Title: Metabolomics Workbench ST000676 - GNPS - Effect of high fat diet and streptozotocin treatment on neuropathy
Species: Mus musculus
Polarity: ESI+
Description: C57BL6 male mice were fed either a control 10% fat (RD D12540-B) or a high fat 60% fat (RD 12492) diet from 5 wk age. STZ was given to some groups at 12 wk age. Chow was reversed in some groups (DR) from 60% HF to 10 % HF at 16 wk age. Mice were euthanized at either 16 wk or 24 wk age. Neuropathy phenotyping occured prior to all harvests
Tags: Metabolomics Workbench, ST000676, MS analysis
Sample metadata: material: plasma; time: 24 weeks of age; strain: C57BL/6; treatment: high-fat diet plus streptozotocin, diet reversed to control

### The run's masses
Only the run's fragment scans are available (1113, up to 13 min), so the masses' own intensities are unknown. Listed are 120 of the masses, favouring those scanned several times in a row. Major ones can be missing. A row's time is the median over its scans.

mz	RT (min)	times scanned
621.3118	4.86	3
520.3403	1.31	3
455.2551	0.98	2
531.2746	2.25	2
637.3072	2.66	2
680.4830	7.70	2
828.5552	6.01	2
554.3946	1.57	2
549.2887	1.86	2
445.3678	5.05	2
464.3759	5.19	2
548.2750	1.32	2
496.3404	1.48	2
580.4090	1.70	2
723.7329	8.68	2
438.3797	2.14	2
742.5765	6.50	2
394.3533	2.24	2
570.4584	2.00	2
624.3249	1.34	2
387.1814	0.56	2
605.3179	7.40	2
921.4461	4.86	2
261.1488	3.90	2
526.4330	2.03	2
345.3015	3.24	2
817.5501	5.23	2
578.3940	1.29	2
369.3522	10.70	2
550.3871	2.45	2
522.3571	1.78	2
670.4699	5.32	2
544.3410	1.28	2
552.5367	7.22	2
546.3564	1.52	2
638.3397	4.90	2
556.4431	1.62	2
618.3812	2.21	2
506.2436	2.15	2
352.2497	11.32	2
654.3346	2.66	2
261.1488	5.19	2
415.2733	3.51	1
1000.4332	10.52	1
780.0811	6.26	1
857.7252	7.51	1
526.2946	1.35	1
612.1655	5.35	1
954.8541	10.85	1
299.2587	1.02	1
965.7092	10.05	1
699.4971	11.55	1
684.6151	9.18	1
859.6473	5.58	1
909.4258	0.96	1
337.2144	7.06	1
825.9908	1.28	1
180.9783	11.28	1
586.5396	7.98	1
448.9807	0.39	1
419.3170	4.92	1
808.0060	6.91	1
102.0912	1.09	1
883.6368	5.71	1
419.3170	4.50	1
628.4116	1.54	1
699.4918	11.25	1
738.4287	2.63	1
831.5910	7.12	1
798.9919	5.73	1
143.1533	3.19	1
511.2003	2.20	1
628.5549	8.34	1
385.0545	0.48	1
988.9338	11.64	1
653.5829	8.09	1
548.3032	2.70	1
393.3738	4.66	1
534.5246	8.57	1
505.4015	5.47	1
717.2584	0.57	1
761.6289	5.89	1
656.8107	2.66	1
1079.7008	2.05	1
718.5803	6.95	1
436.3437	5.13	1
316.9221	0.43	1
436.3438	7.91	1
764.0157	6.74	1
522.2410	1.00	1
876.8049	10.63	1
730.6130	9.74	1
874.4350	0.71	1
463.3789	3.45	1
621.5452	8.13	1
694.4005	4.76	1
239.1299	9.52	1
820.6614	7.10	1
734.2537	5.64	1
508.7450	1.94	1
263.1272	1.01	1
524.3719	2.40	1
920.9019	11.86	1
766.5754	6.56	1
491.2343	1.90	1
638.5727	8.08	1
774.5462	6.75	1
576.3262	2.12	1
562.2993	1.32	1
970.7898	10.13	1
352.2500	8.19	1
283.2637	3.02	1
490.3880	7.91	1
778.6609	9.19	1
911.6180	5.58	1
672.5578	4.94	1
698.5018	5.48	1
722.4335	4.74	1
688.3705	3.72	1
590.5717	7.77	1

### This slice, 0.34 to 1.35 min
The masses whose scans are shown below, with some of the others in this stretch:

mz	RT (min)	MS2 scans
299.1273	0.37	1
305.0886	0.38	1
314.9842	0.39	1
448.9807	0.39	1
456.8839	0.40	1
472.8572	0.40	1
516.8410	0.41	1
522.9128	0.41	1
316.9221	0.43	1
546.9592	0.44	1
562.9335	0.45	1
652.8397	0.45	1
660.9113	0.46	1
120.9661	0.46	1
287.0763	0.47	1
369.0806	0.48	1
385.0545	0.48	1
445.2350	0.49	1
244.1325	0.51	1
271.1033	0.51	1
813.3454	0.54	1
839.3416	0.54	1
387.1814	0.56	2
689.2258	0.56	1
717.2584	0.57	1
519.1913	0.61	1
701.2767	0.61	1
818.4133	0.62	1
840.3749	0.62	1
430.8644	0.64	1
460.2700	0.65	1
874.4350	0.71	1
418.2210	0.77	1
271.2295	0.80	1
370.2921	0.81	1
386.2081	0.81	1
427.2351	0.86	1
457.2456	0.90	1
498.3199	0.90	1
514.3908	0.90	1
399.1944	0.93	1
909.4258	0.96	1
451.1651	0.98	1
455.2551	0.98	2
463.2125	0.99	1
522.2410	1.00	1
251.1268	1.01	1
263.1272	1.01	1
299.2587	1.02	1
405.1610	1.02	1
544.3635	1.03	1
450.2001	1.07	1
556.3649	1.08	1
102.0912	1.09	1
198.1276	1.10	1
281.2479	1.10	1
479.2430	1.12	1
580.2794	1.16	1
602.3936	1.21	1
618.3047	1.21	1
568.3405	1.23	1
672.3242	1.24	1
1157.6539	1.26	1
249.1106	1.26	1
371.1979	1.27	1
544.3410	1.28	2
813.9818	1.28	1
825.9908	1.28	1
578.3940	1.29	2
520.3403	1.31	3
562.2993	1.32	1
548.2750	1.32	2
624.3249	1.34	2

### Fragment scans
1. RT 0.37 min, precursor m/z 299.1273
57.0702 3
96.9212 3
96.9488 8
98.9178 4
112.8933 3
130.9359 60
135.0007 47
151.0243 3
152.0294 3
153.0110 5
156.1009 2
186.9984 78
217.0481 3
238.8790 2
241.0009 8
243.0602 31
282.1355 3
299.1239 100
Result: C12H28O2PS2+; most likely C12H27O2PS2 as [M+H]+. No structure assigned.

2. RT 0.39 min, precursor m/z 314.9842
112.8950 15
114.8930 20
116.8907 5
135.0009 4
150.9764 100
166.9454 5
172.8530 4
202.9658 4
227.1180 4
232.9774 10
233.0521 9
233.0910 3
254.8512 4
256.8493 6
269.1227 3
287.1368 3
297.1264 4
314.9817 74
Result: Reads as inorganic or metal-containing ion.

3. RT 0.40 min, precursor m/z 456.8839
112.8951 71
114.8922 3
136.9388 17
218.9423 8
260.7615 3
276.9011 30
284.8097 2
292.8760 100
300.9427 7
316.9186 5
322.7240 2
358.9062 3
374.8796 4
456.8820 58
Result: Reads as inorganic or metal-containing ion.

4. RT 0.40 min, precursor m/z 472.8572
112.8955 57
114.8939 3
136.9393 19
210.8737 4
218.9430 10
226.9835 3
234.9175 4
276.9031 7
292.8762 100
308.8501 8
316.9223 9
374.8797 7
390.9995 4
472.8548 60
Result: Reads as inorganic or metal-containing ion.

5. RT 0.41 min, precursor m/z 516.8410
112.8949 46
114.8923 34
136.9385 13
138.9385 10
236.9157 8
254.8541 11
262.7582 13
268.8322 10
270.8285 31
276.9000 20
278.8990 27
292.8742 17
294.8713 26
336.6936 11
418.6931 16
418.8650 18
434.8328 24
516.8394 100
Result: Reads as inorganic or metal-containing ion.

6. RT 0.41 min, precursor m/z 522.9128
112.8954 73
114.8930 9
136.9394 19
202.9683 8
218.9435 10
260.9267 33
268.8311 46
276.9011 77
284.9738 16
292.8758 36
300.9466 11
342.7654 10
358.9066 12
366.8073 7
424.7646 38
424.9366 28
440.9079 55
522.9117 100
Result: Reads as inorganic or metal-containing ion.

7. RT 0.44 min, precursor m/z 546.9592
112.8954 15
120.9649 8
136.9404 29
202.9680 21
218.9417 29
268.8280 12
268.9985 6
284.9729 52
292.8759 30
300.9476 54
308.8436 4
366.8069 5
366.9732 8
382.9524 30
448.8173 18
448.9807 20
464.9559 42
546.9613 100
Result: Reads as inorganic or metal-containing ion.

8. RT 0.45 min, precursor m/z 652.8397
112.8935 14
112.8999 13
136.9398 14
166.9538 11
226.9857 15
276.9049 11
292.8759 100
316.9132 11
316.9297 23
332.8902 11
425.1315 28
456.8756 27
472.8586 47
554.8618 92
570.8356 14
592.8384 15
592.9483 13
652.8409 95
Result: Reads as inorganic or metal-containing ion. A better scan would help confirm this.

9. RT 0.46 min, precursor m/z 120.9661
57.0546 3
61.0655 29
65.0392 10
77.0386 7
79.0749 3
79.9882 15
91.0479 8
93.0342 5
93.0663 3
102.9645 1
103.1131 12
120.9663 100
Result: No confident match or formula.

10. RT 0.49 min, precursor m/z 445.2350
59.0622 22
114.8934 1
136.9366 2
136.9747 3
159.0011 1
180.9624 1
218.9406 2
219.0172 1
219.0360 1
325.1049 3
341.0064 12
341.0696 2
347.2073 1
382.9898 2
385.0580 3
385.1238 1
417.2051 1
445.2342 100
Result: Ion formula C24H33N2O6+; adduct and structure open. Another ion of the same compound would help confirm this.

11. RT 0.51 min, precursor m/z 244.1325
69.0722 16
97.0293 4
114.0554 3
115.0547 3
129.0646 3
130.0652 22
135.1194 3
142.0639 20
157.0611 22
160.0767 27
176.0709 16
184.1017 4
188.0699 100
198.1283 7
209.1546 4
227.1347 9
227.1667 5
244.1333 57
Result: C15H18NO2+; most likely C15H17NO2 as [M+H]+. No structure assigned.
Peak formulas, by exact mass: 244.1333 precursor; 198.1283 C14H16N+ (CH2O2 lost); 188.0699 C11H10NO2+ (C4H8 lost); 176.0709 C10H10NO2+ (C5H8 lost); 160.0767 C10H10NO+ (C5H8O lost); 142.0639 C10H8N+; 130.0652 C9H8N+; 97.0293 C5H5O2+

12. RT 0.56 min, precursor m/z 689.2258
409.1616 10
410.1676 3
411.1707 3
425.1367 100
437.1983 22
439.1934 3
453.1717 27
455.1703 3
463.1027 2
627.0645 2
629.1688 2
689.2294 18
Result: Candidate ion formulas, none certain: C37H37O13+ 0.22.

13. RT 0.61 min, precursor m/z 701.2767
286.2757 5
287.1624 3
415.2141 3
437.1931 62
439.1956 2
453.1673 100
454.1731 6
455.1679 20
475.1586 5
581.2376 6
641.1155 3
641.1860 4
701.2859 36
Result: Candidate ion formulas, none certain: C45H35F2N4O2+ 0.37.

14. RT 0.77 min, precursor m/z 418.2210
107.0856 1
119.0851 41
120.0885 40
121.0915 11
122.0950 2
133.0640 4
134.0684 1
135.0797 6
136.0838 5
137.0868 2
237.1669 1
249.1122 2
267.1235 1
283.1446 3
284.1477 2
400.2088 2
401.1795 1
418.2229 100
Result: Candidate ion formulas, none certain: C18H32N3O8+ 0.11. By mass alone: 119.0851 C9H11+.

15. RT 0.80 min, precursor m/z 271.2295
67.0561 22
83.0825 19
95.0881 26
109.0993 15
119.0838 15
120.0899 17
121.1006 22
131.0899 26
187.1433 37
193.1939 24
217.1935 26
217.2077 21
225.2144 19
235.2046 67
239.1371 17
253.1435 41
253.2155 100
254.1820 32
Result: Ion formula C16H31O3+; adduct and structure open. A better scan would help confirm this.

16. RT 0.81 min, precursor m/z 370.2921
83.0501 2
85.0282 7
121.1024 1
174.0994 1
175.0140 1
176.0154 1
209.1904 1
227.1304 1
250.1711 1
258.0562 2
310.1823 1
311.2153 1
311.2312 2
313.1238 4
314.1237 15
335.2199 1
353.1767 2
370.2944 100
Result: By mass alone: 85.0282 C4H5O2+, 83.0501 C5H7O+.

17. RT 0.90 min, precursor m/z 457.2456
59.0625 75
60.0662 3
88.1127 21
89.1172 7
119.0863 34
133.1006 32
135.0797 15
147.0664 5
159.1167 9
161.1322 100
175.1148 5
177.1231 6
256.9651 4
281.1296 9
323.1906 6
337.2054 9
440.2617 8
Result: By mass alone: 161.1322 C12H17+, 159.1167 C12H15+, 119.0863 C9H11+, 88.1127 C5H14N+.

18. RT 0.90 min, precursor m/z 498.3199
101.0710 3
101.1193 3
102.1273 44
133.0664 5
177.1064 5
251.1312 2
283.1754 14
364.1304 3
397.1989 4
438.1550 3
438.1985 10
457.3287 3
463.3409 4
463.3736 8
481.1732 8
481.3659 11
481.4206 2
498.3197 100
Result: By mass alone: 102.1273 C6H16N+, 101.0710 C4H9N2O+.

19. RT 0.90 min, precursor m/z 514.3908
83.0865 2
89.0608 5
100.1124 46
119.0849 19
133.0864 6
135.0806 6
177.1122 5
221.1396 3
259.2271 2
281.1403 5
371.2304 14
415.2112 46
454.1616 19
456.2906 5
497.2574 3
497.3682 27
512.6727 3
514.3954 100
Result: By mass alone: 100.1124 C6H14N+, 89.0608 C4H9O2+, 83.0865 C6H11+.

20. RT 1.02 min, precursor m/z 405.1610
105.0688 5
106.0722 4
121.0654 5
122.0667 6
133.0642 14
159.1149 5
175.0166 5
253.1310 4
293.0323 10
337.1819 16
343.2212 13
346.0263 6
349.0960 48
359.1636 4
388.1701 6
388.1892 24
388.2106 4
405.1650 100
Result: Precursor loses C4H8 to 349.0960. By mass alone: 121.0654 C8H9O+.

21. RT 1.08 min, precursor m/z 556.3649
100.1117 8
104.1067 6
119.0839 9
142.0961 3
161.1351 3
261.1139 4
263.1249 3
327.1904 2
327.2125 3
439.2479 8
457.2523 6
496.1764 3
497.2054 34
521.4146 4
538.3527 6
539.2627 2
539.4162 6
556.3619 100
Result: Precursor loses H2O to 538.3527. By mass alone: 104.1067 C5H14NO+, 100.1117 C6H14N+.

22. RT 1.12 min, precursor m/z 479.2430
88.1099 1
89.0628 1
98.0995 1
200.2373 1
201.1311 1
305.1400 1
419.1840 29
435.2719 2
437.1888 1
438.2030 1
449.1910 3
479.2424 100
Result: Tentative composition C27H36NaO6+. A better scan would help confirm this.
Peak formulas, by exact mass: 479.2424 precursor; 449.1910 C25H30NaO6+ (C2H6 lost); 419.1840 C24H28NaO5+ (C3H8O lost)

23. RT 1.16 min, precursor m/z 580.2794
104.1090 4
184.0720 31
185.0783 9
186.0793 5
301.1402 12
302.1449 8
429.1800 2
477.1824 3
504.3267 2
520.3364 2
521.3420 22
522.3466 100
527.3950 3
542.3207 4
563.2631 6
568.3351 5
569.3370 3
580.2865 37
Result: Tentative composition C26H49KNNaO7P+. Another ion of the same compound would help confirm this. Much of the strong signal is not assigned to this ion.

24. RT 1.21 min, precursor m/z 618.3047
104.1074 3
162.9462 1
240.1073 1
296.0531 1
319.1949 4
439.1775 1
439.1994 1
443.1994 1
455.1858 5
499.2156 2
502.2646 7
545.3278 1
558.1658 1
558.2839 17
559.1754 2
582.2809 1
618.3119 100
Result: Precursor loses C2H4O2 to 558.2839. By mass alone: 104.1074 C5H14NO+.

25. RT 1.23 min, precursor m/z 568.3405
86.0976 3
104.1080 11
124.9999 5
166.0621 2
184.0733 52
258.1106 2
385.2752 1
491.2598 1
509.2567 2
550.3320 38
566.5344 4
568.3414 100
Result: Level 3: LPC 22:6 | C30H50NO7P | [M+H]+. The chain is known only by its carbons and double bonds.
Peak formulas, by exact mass: 568.3414 precursor; 550.3320 C30H49NO6P+ (H2O lost); 184.0733 C5H15NO4P+; 124.9999 C2H6O4P+; 104.1080 C5H14NO+; 86.0976 C5H12N+

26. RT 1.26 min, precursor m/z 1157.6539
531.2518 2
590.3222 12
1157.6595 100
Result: Appears at about the same time as scan 25, and together they fit one molecule, C30H50NO7P, as [M+H]+ there and [2M+Na]+ here. So this ion is probably C60H100N2NaO14P2+.

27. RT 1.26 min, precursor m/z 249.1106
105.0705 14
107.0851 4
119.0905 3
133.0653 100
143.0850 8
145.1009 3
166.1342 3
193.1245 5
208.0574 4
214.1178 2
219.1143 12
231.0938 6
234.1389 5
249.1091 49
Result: Candidate ion formulas, none certain: C12H16F3O2+ 0.09. By mass alone: 143.0850 C11H11+, 105.0705 C8H9+.

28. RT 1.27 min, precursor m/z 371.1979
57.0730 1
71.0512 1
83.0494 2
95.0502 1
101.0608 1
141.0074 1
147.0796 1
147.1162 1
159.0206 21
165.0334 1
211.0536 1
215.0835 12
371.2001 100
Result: Reads as metal adduct ion.

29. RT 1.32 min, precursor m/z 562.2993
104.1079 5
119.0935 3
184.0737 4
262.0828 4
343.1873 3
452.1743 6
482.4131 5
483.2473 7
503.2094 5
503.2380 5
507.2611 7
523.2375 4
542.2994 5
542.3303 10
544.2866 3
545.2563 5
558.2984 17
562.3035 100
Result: Precursor loses H2O to 544.2866. By mass alone: 104.1079 C5H14NO+.

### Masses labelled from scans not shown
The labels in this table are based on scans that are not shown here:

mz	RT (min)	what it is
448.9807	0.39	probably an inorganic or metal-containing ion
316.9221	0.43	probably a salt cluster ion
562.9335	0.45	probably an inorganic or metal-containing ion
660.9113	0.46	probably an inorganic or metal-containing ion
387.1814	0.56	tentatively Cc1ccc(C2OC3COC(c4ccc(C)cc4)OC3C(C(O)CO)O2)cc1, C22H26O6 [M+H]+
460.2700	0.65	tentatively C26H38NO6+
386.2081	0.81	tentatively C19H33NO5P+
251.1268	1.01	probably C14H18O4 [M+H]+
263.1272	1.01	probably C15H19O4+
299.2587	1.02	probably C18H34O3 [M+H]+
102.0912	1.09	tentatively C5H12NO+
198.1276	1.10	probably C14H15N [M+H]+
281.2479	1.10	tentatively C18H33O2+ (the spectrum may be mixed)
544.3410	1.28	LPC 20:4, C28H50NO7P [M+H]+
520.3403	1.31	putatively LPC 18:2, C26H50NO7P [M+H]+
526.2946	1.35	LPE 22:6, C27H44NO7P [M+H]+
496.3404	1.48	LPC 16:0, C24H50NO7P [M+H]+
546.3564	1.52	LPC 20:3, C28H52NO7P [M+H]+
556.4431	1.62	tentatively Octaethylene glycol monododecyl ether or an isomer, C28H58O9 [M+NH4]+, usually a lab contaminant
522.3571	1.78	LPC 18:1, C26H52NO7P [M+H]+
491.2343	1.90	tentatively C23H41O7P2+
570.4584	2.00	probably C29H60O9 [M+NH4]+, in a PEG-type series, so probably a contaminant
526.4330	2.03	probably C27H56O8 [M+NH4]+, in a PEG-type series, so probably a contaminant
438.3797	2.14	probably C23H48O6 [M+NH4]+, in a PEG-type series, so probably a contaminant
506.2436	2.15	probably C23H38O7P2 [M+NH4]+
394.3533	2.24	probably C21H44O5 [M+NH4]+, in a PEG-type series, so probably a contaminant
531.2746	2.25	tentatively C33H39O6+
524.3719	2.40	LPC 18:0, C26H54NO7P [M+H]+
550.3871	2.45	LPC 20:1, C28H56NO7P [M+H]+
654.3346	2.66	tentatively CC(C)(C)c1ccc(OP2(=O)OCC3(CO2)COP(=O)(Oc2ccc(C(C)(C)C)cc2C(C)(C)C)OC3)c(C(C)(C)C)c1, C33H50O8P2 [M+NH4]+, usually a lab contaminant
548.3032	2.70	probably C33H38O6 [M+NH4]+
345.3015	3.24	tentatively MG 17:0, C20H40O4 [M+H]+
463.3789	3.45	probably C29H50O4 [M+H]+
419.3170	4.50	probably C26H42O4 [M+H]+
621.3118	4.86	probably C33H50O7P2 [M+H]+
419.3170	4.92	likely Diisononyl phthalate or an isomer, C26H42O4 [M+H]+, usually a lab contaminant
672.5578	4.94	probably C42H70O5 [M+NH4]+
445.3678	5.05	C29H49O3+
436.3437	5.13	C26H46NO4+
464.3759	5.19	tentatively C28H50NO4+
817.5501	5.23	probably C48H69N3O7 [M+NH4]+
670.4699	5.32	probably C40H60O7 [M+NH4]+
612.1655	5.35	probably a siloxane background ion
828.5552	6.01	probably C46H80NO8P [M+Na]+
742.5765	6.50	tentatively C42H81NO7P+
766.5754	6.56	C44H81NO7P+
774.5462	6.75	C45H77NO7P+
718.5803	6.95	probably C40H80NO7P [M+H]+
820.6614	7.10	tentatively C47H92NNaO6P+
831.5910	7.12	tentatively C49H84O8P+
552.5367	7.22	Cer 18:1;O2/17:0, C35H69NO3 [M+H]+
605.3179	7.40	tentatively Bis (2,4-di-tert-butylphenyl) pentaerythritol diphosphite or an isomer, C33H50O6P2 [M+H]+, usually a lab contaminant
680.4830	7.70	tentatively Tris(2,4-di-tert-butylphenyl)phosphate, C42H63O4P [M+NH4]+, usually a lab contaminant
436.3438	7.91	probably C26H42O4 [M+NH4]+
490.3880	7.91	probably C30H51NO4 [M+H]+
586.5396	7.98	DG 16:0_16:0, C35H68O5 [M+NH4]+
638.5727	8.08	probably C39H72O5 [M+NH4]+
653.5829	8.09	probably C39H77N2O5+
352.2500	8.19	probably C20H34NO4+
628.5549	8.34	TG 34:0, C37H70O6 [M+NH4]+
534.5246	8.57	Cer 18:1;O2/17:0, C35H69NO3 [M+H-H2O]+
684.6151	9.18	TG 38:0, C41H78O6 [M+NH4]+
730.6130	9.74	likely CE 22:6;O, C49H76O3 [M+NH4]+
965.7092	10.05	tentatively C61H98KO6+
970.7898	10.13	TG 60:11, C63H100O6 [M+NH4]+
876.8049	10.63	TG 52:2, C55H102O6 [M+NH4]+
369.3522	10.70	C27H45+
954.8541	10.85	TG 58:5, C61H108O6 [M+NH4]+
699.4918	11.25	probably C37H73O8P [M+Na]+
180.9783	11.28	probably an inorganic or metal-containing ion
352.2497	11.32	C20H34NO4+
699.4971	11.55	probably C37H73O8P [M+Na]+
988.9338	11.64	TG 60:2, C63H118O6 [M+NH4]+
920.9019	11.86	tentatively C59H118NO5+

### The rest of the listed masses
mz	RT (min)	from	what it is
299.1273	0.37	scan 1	probably C12H27O2PS2 [M+H]+
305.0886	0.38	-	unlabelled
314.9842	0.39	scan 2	probably an inorganic or metal-containing ion
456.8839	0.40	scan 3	probably an inorganic or metal-containing ion
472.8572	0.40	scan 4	probably an inorganic or metal-containing ion
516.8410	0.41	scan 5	probably an inorganic or metal-containing ion
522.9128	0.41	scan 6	probably an inorganic or metal-containing ion
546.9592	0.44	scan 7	probably an inorganic or metal-containing ion
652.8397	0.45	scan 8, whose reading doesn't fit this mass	unlabelled
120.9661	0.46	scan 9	unlabelled
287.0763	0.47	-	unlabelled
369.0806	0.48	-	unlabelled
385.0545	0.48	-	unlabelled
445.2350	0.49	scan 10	probably C24H33N2O6+
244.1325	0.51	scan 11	probably C15H17NO2 [M+H]+
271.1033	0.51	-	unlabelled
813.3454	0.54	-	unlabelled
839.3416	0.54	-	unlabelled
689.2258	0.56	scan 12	unlabelled
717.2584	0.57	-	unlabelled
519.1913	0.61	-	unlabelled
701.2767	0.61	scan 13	unlabelled
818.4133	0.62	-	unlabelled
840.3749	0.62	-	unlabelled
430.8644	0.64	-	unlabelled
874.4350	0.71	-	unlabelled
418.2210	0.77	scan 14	unlabelled
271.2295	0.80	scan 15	probably C16H31O3+
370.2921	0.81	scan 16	unlabelled
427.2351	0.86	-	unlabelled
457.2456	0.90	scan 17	unlabelled
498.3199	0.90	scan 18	unlabelled
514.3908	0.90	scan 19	unlabelled
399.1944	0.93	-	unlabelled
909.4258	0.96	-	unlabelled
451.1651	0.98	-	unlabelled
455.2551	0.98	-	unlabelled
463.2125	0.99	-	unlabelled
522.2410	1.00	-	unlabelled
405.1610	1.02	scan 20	unlabelled
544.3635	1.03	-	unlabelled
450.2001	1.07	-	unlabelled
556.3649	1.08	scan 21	unlabelled
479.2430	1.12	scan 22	tentatively C27H36NaO6+
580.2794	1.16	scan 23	tentatively C26H49KNNaO7P+ (the spectrum may be mixed)
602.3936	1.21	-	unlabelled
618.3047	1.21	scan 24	unlabelled
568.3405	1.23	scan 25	LPC 22:6, C30H50NO7P [M+H]+
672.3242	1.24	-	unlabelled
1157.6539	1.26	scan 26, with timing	probably [2M+Na]+ of the molecule that gives 568.3405 (LPC 22:6)
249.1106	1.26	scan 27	unlabelled
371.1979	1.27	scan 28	probably a metal adduct ion
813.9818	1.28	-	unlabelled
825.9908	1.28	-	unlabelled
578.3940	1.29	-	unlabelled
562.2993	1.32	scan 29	unlabelled
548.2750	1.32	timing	probably [M+Na]+ of the molecule that gives 526.2946 (LPE 22:6)
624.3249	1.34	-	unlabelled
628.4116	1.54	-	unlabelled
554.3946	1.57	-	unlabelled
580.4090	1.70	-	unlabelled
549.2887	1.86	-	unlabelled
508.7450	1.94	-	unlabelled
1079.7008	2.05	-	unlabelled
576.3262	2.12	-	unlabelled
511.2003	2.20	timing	probably [M+Na]+ of the molecule that gives 506.2436 (C23H38O7P2)
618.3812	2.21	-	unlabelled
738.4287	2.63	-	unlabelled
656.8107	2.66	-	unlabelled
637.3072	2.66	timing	probably [M+H]+ of the molecule that gives 654.3346 (C33H50O8P2), usually a lab contaminant
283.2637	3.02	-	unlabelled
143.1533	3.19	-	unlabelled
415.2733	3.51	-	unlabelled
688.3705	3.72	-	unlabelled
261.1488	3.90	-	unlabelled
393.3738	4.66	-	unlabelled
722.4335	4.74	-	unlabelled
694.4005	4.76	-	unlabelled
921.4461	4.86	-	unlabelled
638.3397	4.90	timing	probably [M+NH4]+ of the molecule that gives 621.3118 (C33H50O7P2)
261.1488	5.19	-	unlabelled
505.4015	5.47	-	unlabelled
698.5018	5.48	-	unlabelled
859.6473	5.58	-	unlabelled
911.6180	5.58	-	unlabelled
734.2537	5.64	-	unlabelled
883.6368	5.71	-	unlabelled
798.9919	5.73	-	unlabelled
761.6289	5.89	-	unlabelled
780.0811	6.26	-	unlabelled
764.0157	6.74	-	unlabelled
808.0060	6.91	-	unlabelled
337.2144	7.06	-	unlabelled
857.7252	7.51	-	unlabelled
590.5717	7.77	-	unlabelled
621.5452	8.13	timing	probably [M+H]+ of the molecule that gives 638.5727 (C39H72O5)
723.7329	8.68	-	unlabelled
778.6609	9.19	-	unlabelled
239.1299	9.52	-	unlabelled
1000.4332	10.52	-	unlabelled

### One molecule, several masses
- At 1.23 min, 2 masses probably come from one molecule, LPC 22:6 (C30H50NO7P): 568.3405 [M+H]+ and 1157.6539 [2M+Na]+.
- At 1.35 min, 2 masses probably come from one molecule, LPE 22:6 (C27H44NO7P): 526.2946 [M+H]+ and 548.2750 [M+Na]+.
- At 2.15 min, 2 masses probably come from one molecule, C23H38O7P2: 506.2436 [M+NH4]+ and 511.2003 [M+Na]+.
- At 2.66 min, 2 masses probably come from one molecule, tentatively CC(C)(C)c1ccc(OP2(=O)OCC3(CO2)COP(=O)(Oc2ccc(C(C)(C)C)cc2C(C)(C)C)OC3)c(C(C)(C)C)c1 (C33H50O8P2), usually a lab contaminant: 654.3346 [M+NH4]+ and 637.3072 [M+H]+.
- At 4.86 min, 2 masses probably come from one molecule, C33H50O7P2: 621.3118 [M+H]+ and 638.3397 [M+NH4]+.
- At 8.08 min, 2 masses probably come from one molecule, C39H72O5: 638.5727 [M+NH4]+ and 621.5452 [M+H]+.